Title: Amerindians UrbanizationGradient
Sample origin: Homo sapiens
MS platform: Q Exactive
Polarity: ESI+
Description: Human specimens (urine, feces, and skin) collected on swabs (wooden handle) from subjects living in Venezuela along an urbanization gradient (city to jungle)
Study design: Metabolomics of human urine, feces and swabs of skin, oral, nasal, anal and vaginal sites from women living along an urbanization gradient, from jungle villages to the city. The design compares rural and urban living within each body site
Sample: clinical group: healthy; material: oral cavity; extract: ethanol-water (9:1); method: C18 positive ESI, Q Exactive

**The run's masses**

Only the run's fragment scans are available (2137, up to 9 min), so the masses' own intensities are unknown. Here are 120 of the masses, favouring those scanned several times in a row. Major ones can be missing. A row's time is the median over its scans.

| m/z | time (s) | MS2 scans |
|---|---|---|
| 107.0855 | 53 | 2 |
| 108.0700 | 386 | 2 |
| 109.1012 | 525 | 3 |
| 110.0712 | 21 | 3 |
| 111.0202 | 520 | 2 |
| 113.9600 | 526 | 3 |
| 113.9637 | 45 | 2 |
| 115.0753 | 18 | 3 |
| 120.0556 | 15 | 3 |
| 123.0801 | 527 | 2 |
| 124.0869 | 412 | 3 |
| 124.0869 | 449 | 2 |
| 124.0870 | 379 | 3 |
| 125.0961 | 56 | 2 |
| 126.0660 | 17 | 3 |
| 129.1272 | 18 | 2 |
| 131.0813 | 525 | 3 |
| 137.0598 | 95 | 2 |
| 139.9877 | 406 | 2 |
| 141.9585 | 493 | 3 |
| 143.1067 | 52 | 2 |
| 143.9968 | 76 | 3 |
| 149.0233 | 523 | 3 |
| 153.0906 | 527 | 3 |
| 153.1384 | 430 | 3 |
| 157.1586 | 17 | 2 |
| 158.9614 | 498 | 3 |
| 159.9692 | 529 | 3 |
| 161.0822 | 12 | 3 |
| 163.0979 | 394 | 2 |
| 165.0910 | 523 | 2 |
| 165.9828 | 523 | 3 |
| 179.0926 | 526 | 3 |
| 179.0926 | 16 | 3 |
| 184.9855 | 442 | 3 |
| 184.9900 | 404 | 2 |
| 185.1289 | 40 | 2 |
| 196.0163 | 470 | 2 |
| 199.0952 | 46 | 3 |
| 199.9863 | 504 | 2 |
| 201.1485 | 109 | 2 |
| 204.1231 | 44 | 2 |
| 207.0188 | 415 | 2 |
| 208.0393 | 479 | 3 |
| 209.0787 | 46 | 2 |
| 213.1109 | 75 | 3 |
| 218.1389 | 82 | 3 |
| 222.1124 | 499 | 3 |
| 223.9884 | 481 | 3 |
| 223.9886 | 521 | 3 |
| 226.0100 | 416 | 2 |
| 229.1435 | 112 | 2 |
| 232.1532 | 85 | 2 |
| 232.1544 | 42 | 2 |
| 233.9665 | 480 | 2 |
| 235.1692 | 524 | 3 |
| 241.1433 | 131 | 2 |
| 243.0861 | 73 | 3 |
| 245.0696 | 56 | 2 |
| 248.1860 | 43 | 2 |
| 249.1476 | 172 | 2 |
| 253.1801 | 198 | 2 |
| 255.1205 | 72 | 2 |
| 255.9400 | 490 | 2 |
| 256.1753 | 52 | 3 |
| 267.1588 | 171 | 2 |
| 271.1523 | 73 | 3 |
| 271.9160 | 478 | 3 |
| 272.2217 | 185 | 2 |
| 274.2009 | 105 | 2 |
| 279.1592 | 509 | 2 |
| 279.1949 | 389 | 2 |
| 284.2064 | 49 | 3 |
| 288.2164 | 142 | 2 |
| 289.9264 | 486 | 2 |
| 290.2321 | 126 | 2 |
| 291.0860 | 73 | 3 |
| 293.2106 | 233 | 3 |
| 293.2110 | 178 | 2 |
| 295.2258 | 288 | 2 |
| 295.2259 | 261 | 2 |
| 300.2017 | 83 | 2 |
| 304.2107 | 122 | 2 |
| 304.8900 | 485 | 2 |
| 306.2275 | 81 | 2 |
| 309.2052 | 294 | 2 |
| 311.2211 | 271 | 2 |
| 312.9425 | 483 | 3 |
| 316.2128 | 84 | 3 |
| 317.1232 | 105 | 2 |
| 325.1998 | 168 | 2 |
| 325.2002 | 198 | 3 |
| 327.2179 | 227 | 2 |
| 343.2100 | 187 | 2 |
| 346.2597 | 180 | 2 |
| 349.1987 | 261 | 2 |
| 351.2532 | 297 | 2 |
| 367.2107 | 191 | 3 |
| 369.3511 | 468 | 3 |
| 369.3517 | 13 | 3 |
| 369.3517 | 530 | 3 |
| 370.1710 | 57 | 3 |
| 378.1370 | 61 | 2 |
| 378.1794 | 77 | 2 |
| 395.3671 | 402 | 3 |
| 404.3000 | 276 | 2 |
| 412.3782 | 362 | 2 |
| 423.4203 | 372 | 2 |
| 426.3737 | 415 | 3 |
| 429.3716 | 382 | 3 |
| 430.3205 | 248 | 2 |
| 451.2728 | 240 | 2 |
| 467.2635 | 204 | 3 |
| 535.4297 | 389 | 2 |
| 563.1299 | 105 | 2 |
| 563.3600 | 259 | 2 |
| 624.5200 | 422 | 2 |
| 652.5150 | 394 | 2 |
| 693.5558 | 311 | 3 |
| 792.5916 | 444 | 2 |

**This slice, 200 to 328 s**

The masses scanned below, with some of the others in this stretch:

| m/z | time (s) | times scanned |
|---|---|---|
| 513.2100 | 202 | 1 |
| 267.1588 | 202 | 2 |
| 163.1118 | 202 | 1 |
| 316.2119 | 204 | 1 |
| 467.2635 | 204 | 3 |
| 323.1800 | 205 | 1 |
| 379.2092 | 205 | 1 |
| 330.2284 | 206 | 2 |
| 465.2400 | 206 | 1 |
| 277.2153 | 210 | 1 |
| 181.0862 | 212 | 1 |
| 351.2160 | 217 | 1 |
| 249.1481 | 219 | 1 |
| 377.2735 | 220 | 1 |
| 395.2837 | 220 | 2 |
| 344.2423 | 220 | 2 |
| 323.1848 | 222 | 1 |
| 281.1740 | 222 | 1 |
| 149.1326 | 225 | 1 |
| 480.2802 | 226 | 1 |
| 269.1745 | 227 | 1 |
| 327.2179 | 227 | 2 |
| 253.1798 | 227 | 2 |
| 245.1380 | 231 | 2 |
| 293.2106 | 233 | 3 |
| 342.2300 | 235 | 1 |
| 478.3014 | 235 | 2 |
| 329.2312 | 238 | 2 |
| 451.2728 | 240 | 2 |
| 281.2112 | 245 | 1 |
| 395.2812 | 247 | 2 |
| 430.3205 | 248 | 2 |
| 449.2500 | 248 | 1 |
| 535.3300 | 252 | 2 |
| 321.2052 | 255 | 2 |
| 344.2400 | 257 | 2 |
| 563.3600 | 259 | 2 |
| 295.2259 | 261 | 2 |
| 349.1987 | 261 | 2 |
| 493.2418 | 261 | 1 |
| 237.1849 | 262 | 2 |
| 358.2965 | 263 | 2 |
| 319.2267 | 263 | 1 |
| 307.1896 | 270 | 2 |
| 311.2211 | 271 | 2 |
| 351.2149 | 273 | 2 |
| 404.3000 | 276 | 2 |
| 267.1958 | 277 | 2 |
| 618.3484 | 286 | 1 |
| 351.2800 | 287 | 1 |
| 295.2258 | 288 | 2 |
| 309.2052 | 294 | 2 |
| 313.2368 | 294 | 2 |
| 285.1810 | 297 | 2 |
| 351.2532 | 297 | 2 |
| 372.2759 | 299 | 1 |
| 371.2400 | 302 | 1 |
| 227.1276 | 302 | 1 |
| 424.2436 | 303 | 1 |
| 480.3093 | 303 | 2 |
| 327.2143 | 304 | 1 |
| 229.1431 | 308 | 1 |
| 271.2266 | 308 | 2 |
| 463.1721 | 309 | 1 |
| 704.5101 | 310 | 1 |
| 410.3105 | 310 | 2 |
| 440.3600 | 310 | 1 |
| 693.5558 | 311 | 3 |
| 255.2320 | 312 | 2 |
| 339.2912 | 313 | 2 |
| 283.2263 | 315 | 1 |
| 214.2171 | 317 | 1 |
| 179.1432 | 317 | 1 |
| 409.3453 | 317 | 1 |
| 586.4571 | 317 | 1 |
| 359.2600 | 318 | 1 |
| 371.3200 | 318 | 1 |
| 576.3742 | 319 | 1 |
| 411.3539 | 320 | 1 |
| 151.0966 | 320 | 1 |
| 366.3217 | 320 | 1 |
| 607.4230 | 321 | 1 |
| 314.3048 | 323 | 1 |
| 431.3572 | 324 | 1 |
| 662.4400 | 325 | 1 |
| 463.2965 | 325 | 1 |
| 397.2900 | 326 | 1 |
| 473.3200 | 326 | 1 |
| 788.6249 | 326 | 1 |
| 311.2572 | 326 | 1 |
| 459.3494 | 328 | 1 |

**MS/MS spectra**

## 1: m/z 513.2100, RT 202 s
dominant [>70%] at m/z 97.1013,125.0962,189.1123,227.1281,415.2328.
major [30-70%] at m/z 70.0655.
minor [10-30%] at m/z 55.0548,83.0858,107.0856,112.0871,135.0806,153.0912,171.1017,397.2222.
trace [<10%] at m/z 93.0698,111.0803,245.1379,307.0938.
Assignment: Mass differences fit H3PO4 to 415.2328. Small ions: 107.0856 C8H11+, 97.1013 C7H13+, 83.0858 C6H11+, 70.0655 C4H8N+, 55.0548 C4H7+. Commonly read as 70.0655 (proline immonium), though other structures fit.

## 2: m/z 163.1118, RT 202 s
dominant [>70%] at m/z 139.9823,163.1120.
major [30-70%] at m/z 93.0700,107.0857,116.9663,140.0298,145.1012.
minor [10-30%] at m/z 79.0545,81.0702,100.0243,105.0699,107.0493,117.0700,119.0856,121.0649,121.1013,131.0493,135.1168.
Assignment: Mass differences fit H2O to 145.1012, C3H6 to 121.0649, C2H6O to 117.0700, C4H8 to 107.0493. Fragment formulas: 145.1012 C11H13+, 107.0857 C8H11+, 93.0700 C7H9+. Ion formula C11H15O+; adduct and structure open. Estimated probability 1.00.

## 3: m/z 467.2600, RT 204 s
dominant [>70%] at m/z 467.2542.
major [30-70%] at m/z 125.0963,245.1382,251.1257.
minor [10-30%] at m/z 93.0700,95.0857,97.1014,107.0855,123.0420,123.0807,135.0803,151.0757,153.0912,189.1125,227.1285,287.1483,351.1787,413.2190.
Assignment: Small ions: 125.0963 C8H13O+, 123.0807 C8H11O+, 107.0855 C8H11+, 97.1014 C7H13+, 93.0700 C7H9+. Ranked ion formulas (unconfirmed): C23H40NaO8+, score 0.23.

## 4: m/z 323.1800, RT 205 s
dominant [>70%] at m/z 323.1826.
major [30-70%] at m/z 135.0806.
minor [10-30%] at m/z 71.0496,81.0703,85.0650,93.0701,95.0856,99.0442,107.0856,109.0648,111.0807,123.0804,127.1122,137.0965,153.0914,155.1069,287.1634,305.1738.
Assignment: Small ions: 135.0806 C9H11O+, 111.0807 C7H11O+, 107.0856 C8H11+, 95.0856 C7H11+, 71.0496 C4H7O+.

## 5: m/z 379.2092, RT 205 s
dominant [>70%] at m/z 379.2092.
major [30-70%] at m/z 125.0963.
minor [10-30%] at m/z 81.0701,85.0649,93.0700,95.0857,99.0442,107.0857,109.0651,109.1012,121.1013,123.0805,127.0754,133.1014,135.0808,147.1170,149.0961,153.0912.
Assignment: Tentative composition C19H32NaO6+. This ion alone may not settle the call. Estimated probability 0.78.

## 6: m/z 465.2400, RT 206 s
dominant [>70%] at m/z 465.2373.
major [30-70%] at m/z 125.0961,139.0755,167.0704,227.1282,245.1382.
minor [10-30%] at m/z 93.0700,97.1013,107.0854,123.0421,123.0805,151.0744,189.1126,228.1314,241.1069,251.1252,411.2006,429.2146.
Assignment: Small ions: 107.0854 C8H11+, 97.1013 C7H13+, 93.0700 C7H9+.

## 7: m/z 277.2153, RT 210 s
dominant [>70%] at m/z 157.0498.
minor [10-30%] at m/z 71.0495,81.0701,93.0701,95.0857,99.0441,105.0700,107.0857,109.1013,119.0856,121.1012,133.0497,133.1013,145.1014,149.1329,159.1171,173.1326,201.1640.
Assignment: Likely formula C18H28O2 ([M+H]+, ion C18H29O2+). Estimated probability 0.78.
Candidates for C18H28O2 [M+H]+, with the chance of each: 7% Bolandiol, CC12CCC3C4CCC(O)C=C4CCC3C1CCC2O; 4% CC(=O)CCC=C(C)C=CC1=C(C)C(O)CCC1(C)C; 89% none of these

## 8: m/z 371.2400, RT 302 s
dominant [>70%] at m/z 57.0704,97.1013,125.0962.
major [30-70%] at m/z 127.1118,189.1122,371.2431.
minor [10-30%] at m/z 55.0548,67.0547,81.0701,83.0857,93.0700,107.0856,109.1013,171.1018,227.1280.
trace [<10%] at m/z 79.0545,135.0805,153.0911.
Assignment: Peaks explained: 125.0962 C8H13O+, 57.0704 C4H9+. Tentative composition C20H35O6+. Estimated probability 0.88.

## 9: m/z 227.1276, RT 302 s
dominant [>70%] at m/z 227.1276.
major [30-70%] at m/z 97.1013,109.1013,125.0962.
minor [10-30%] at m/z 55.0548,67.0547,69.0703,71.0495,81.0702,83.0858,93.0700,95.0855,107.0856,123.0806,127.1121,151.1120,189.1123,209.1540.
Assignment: Mass differences fit C5H8O4 to 95.0855, C6H10O4 to 81.0702. Assigned ions: 125.0962 C8H13O+, 109.1013 C8H13+, 97.1013 C7H13+. Likely formula C12H18O4 ([M+H]+, ion C12H19O4+). Estimated probability 0.75.

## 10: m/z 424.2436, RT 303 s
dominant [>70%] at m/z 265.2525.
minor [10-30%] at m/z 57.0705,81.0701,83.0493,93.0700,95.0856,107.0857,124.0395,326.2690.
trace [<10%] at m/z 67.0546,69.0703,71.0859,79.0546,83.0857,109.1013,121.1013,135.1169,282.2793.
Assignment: Small ions: 124.0395 C6H6NO2+, 95.0856 C7H11+, 93.0700 C7H9+, 81.0701 C6H9+, 57.0705 C4H9+. Ranked ion formulas (unconfirmed): C19H39NO7P+, score 0.21; C21H34N3O6+, score 0.21.

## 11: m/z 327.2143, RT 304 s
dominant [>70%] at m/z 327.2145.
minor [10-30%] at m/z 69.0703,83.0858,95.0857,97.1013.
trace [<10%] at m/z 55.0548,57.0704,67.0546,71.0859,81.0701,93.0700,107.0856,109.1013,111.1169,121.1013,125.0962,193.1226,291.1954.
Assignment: Fragment formulas: 97.1013 C7H13+, 95.0857 C7H11+, 83.0858 C6H11+, 69.0703 C5H9+. Tentative composition C16H32NaO5+. Estimated probability 0.78.

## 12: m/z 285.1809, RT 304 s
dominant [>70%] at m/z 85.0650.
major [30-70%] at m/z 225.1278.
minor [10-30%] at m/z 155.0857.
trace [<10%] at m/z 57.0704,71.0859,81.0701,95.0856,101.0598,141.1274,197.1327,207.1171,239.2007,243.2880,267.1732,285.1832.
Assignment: Small ions: 95.0856 C7H11+, 85.0650 C5H9O+, 81.0701 C6H9+, 71.0859 C5H11+, 57.0704 C4H9+.

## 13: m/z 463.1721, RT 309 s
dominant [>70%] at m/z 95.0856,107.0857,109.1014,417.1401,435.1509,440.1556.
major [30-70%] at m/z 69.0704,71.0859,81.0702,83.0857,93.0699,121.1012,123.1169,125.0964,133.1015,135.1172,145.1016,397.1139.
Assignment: Small ions: 109.1014 C8H13+, 107.0857 C8H11+, 95.0856 C7H11+, 93.0699 C7H9+, 81.0702 C6H9+.

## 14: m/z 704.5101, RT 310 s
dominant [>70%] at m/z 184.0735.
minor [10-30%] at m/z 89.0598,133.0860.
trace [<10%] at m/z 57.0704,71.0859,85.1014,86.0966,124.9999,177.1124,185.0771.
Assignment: Small ions: 89.0598 C4H9O2+, 86.0966 C5H12N+, 85.1014 C6H13+, 71.0859 C5H11+, 57.0704 C4H9+. Commonly read as 89.0598 (polyethylene glycol unit), though other structures fit.

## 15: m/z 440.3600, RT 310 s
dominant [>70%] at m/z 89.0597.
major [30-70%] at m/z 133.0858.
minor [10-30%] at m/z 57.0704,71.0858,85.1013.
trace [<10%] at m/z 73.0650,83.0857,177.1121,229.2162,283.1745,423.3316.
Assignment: Peaks explained: 89.0597 C4H9O2+, 85.1013 C6H13+, 71.0858 C5H11+, 57.0704 C4H9+. [M+NH4]+ of C22H46O7; a weak lead is CCCCCCCCCCOCCOCCOCCOCCOCCOCCO or something close to it. Estimated probability 0.64. Class: Organooxygen compounds.

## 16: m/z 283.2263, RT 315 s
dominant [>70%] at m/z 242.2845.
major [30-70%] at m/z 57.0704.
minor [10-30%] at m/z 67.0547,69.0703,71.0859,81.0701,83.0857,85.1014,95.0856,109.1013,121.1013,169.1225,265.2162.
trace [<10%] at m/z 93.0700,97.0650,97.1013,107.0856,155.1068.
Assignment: Mass differences fit H2O to 265.2162. Ion formula C17H31O3+; adduct and structure open. A better scan would help confirm this. Estimated probability 0.96.

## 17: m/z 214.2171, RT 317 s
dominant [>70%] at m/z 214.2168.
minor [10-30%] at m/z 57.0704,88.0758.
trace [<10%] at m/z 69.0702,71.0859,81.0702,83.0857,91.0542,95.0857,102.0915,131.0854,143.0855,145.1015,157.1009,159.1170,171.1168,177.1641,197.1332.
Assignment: Fragments: 88.0758 C4H10NO+, 83.0857 C6H11+, 57.0704 C4H9+. Likely formula C13H27NO ([M+H]+, ion C13H28NO+). Estimated probability 0.93.
Candidates for C13H27NO [M+H]+, with the chance of each: 13% Tridecanamide, CCCCCCCCCCCCC(N)=O; 87% none of these

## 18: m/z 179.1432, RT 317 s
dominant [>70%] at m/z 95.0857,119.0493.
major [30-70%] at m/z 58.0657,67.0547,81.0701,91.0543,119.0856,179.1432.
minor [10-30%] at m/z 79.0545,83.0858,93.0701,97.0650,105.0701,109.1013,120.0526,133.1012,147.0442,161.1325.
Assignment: Mass differences fit H2O to 161.1325. Fragments: 161.1325 C12H17+, 119.0856 C9H11+, 95.0857 C7H11+, 91.0543 C7H7+, 81.0701 C6H9+, 67.0547 C5H7+. Ion formula C12H19O+; adduct and structure open. Estimated probability 1.00.

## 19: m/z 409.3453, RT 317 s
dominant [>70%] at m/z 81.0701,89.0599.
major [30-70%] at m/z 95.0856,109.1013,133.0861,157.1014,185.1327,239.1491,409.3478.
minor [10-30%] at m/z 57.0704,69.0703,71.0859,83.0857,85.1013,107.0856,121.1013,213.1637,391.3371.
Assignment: Tentative composition C29H45O+. A better scan would help confirm this. Estimated probability 0.83.

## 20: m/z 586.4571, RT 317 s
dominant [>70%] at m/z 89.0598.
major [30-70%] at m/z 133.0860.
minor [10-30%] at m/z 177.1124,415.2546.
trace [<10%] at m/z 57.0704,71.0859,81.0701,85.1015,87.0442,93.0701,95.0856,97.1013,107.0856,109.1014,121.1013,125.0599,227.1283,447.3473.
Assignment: Assigned product ions: 415.2546 C18H39O10+, 177.1124 C8H17O4+, 89.0598 C4H9O2+, 87.0442 C4H7O2+. [M+NH4]+ of C29H60O10; a weak lead is CCCCCCCCCCCOCCOCCOCCOCCOCCOCCOCCOCCOCCO or something close to it. Estimated probability 0.66. Class: Organooxygen compounds.

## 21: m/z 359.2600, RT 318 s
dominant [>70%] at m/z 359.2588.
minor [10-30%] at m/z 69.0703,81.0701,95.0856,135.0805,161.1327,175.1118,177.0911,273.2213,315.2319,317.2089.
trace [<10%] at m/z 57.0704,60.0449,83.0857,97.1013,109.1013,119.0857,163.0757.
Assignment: Tentative composition C23H35O3+. Estimated probability 0.78.

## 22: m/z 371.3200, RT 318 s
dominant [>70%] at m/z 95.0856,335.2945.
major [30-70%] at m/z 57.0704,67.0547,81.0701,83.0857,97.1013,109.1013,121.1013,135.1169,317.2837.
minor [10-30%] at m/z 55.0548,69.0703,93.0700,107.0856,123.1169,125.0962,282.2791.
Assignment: Small ions: 109.1013 C8H13+, 97.1013 C7H13+, 95.0856 C7H11+, 81.0701 C6H9+, 57.0704 C4H9+.

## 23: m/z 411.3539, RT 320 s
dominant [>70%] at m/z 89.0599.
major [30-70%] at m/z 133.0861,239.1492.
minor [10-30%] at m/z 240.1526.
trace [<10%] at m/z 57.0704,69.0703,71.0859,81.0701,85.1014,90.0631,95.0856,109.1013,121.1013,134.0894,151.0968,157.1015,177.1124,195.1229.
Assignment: Small ions: 95.0856 C7H11+, 89.0599 C4H9O2+, 81.0701 C6H9+, 71.0859 C5H11+, 57.0704 C4H9+. Commonly read as 89.0599 (polyethylene glycol unit), though other structures fit.

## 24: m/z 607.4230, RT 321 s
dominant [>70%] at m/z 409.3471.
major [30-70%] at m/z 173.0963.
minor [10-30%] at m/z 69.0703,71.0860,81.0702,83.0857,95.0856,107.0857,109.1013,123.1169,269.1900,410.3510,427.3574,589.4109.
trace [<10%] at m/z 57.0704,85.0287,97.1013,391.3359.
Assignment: Mass differences fit H2O to 589.4109. Fragment formulas: 409.3471 C29H45O+, 173.0963 C12H13O+. Likely formula C35H58O8 ([M+H]+, ion C35H59O8+). Estimated probability 0.75.

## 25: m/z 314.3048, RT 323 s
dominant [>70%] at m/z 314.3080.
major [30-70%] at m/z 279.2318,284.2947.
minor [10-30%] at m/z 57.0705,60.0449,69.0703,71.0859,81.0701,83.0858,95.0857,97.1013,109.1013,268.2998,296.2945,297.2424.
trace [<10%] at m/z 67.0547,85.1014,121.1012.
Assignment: Mass differences fit H2O to 296.2945, CH2O to 284.2947, CH2O2 to 268.2998. Small ions: 97.1013 C7H13+, 95.0857 C7H11+, 83.0858 C6H11+, 81.0701 C6H9+, 57.0705 C4H9+.

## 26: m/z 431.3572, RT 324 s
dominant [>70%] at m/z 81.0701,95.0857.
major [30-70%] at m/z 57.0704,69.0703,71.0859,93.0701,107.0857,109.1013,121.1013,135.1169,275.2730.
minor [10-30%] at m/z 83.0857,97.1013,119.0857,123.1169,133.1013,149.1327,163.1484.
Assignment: Small ions: 109.1013 C8H13+, 95.0857 C7H11+, 81.0701 C6H9+, 71.0859 C5H11+, 69.0703 C5H9+. Ranked ion formulas (unconfirmed): C22H47N4O4+, score 0.12.

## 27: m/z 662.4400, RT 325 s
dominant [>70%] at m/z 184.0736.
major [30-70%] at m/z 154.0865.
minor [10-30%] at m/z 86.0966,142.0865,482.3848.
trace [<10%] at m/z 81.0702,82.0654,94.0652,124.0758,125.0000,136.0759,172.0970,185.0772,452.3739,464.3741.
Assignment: Assigned ions: 482.3848 C28H52NO5+, 184.0736 C5H15NO4P+, 154.0865 C8H12NO2+, 142.0865 C7H12NO2+, 124.0758 C7H10NO+, 86.0966 C5H12N+. Tentative composition C34H65NO9P+. Estimated probability 0.58.

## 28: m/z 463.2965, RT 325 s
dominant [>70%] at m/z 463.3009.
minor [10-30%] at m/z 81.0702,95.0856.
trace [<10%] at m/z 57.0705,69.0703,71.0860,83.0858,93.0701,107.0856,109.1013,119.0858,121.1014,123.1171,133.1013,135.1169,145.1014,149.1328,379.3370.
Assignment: Small ions: 109.1013 C8H13+, 107.0856 C8H11+, 95.0856 C7H11+, 81.0702 C6H9+, 69.0703 C5H9+. Ranked ion formulas (unconfirmed): C27H44O4P+, score 0.20; C29H39N2O3+, score 0.20.

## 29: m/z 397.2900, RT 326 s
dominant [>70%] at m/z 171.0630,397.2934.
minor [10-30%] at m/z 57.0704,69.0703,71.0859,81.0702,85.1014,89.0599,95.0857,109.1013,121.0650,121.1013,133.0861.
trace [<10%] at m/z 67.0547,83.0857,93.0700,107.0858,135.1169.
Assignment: Small ions: 109.1013 C8H13+, 95.0857 C7H11+, 89.0599 C4H9O2+, 81.0702 C6H9+, 71.0859 C5H11+. Commonly read as 89.0599 (polyethylene glycol unit), though other structures fit.

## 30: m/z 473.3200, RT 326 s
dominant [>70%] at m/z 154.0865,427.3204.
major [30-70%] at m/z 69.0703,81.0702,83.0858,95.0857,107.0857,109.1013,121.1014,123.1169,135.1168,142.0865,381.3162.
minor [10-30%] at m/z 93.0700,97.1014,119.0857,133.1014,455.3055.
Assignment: Small ions: 154.0865 C8H12NO2+, 142.0865 C7H12NO2+, 109.1013 C8H13+, 95.0857 C7H11+, 81.0702 C6H9+.

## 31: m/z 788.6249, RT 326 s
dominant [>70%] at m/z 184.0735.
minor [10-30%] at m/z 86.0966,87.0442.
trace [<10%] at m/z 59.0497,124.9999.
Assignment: Small ions: 87.0442 C4H7O2+, 86.0966 C5H12N+.

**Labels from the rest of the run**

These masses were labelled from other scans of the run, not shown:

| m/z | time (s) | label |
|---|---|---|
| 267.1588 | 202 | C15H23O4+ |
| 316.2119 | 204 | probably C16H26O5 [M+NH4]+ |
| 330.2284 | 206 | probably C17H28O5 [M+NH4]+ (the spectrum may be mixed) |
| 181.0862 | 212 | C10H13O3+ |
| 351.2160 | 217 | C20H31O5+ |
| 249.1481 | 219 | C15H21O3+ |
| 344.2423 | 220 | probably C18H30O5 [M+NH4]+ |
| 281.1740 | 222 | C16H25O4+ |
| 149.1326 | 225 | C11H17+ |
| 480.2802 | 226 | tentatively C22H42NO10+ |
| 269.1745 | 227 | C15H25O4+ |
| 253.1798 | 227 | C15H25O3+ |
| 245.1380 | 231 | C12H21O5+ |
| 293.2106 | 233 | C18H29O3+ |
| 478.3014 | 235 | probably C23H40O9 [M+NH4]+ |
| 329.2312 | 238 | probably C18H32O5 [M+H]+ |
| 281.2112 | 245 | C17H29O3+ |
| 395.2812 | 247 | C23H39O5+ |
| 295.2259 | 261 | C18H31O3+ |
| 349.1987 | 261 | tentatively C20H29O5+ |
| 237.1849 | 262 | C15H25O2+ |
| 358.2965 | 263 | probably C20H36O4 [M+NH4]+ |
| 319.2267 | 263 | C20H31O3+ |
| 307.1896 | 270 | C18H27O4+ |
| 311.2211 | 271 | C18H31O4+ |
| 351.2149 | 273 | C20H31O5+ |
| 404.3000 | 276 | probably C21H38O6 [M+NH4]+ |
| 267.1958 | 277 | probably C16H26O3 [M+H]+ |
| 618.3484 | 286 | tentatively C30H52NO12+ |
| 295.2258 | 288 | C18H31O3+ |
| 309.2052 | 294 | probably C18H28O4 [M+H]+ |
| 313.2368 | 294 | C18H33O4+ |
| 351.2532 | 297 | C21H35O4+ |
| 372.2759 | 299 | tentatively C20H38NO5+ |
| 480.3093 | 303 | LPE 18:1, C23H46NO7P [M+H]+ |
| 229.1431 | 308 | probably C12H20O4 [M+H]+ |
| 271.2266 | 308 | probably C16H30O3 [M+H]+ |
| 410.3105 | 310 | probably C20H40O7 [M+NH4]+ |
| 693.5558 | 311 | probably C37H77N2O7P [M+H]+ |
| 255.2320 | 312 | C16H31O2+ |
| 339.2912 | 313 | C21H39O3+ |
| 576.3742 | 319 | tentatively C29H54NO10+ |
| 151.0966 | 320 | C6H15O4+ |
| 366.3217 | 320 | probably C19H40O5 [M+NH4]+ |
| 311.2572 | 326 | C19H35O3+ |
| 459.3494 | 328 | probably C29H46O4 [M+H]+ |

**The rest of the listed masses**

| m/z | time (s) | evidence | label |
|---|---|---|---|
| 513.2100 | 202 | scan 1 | unassigned |
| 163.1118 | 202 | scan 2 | C11H15O+ |
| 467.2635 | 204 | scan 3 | unassigned |
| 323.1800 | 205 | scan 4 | unassigned |
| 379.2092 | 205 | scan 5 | tentatively C19H32NaO6+ |
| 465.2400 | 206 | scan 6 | unassigned |
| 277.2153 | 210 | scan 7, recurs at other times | probably C18H28O2 [M+H]+ (perhaps background, or a peak's tail) |
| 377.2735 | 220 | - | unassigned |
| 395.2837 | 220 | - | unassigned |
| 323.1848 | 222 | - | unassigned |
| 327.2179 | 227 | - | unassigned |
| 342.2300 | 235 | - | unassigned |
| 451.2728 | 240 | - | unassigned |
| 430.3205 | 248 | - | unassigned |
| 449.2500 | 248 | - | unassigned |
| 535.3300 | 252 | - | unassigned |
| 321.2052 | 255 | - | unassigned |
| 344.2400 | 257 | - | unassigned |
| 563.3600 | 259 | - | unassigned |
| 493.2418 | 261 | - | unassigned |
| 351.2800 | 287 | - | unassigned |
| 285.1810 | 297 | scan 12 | unassigned |
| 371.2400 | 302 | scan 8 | tentatively C20H35O6+ |
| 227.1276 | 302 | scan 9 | probably C12H18O4 [M+H]+ |
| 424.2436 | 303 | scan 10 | unassigned |
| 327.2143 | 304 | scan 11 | tentatively C16H32NaO5+ |
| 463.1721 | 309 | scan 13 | unassigned |
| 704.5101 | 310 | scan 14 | unassigned |
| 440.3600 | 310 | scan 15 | tentatively CCCCCCCCCCOCCOCCOCCOCCOCCOCCO or an isomer, C22H46O7 [M+NH4]+, usually a lab contaminant |
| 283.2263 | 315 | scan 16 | probably C17H31O3+ |
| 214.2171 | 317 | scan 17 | probably C13H27NO [M+H]+ |
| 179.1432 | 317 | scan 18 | C12H19O+ |
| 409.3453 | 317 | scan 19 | tentatively C29H45O+ |
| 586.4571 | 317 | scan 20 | tentatively CCCCCCCCCCCOCCOCCOCCOCCOCCOCCOCCOCCOCCO or an isomer, C29H60O10 [M+NH4]+, usually a lab contaminant |
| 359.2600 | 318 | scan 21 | tentatively C23H35O3+ |
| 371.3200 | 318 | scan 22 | unassigned |
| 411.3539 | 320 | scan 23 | unassigned |
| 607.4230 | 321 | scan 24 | probably C35H58O8 [M+H]+ |
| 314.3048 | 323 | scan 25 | unassigned |
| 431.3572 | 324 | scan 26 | unassigned |
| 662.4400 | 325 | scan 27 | tentatively C34H65NO9P+ |
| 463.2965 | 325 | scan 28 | unassigned |
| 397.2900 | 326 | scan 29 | unassigned |
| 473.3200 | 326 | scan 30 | unassigned |
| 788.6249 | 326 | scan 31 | unassigned |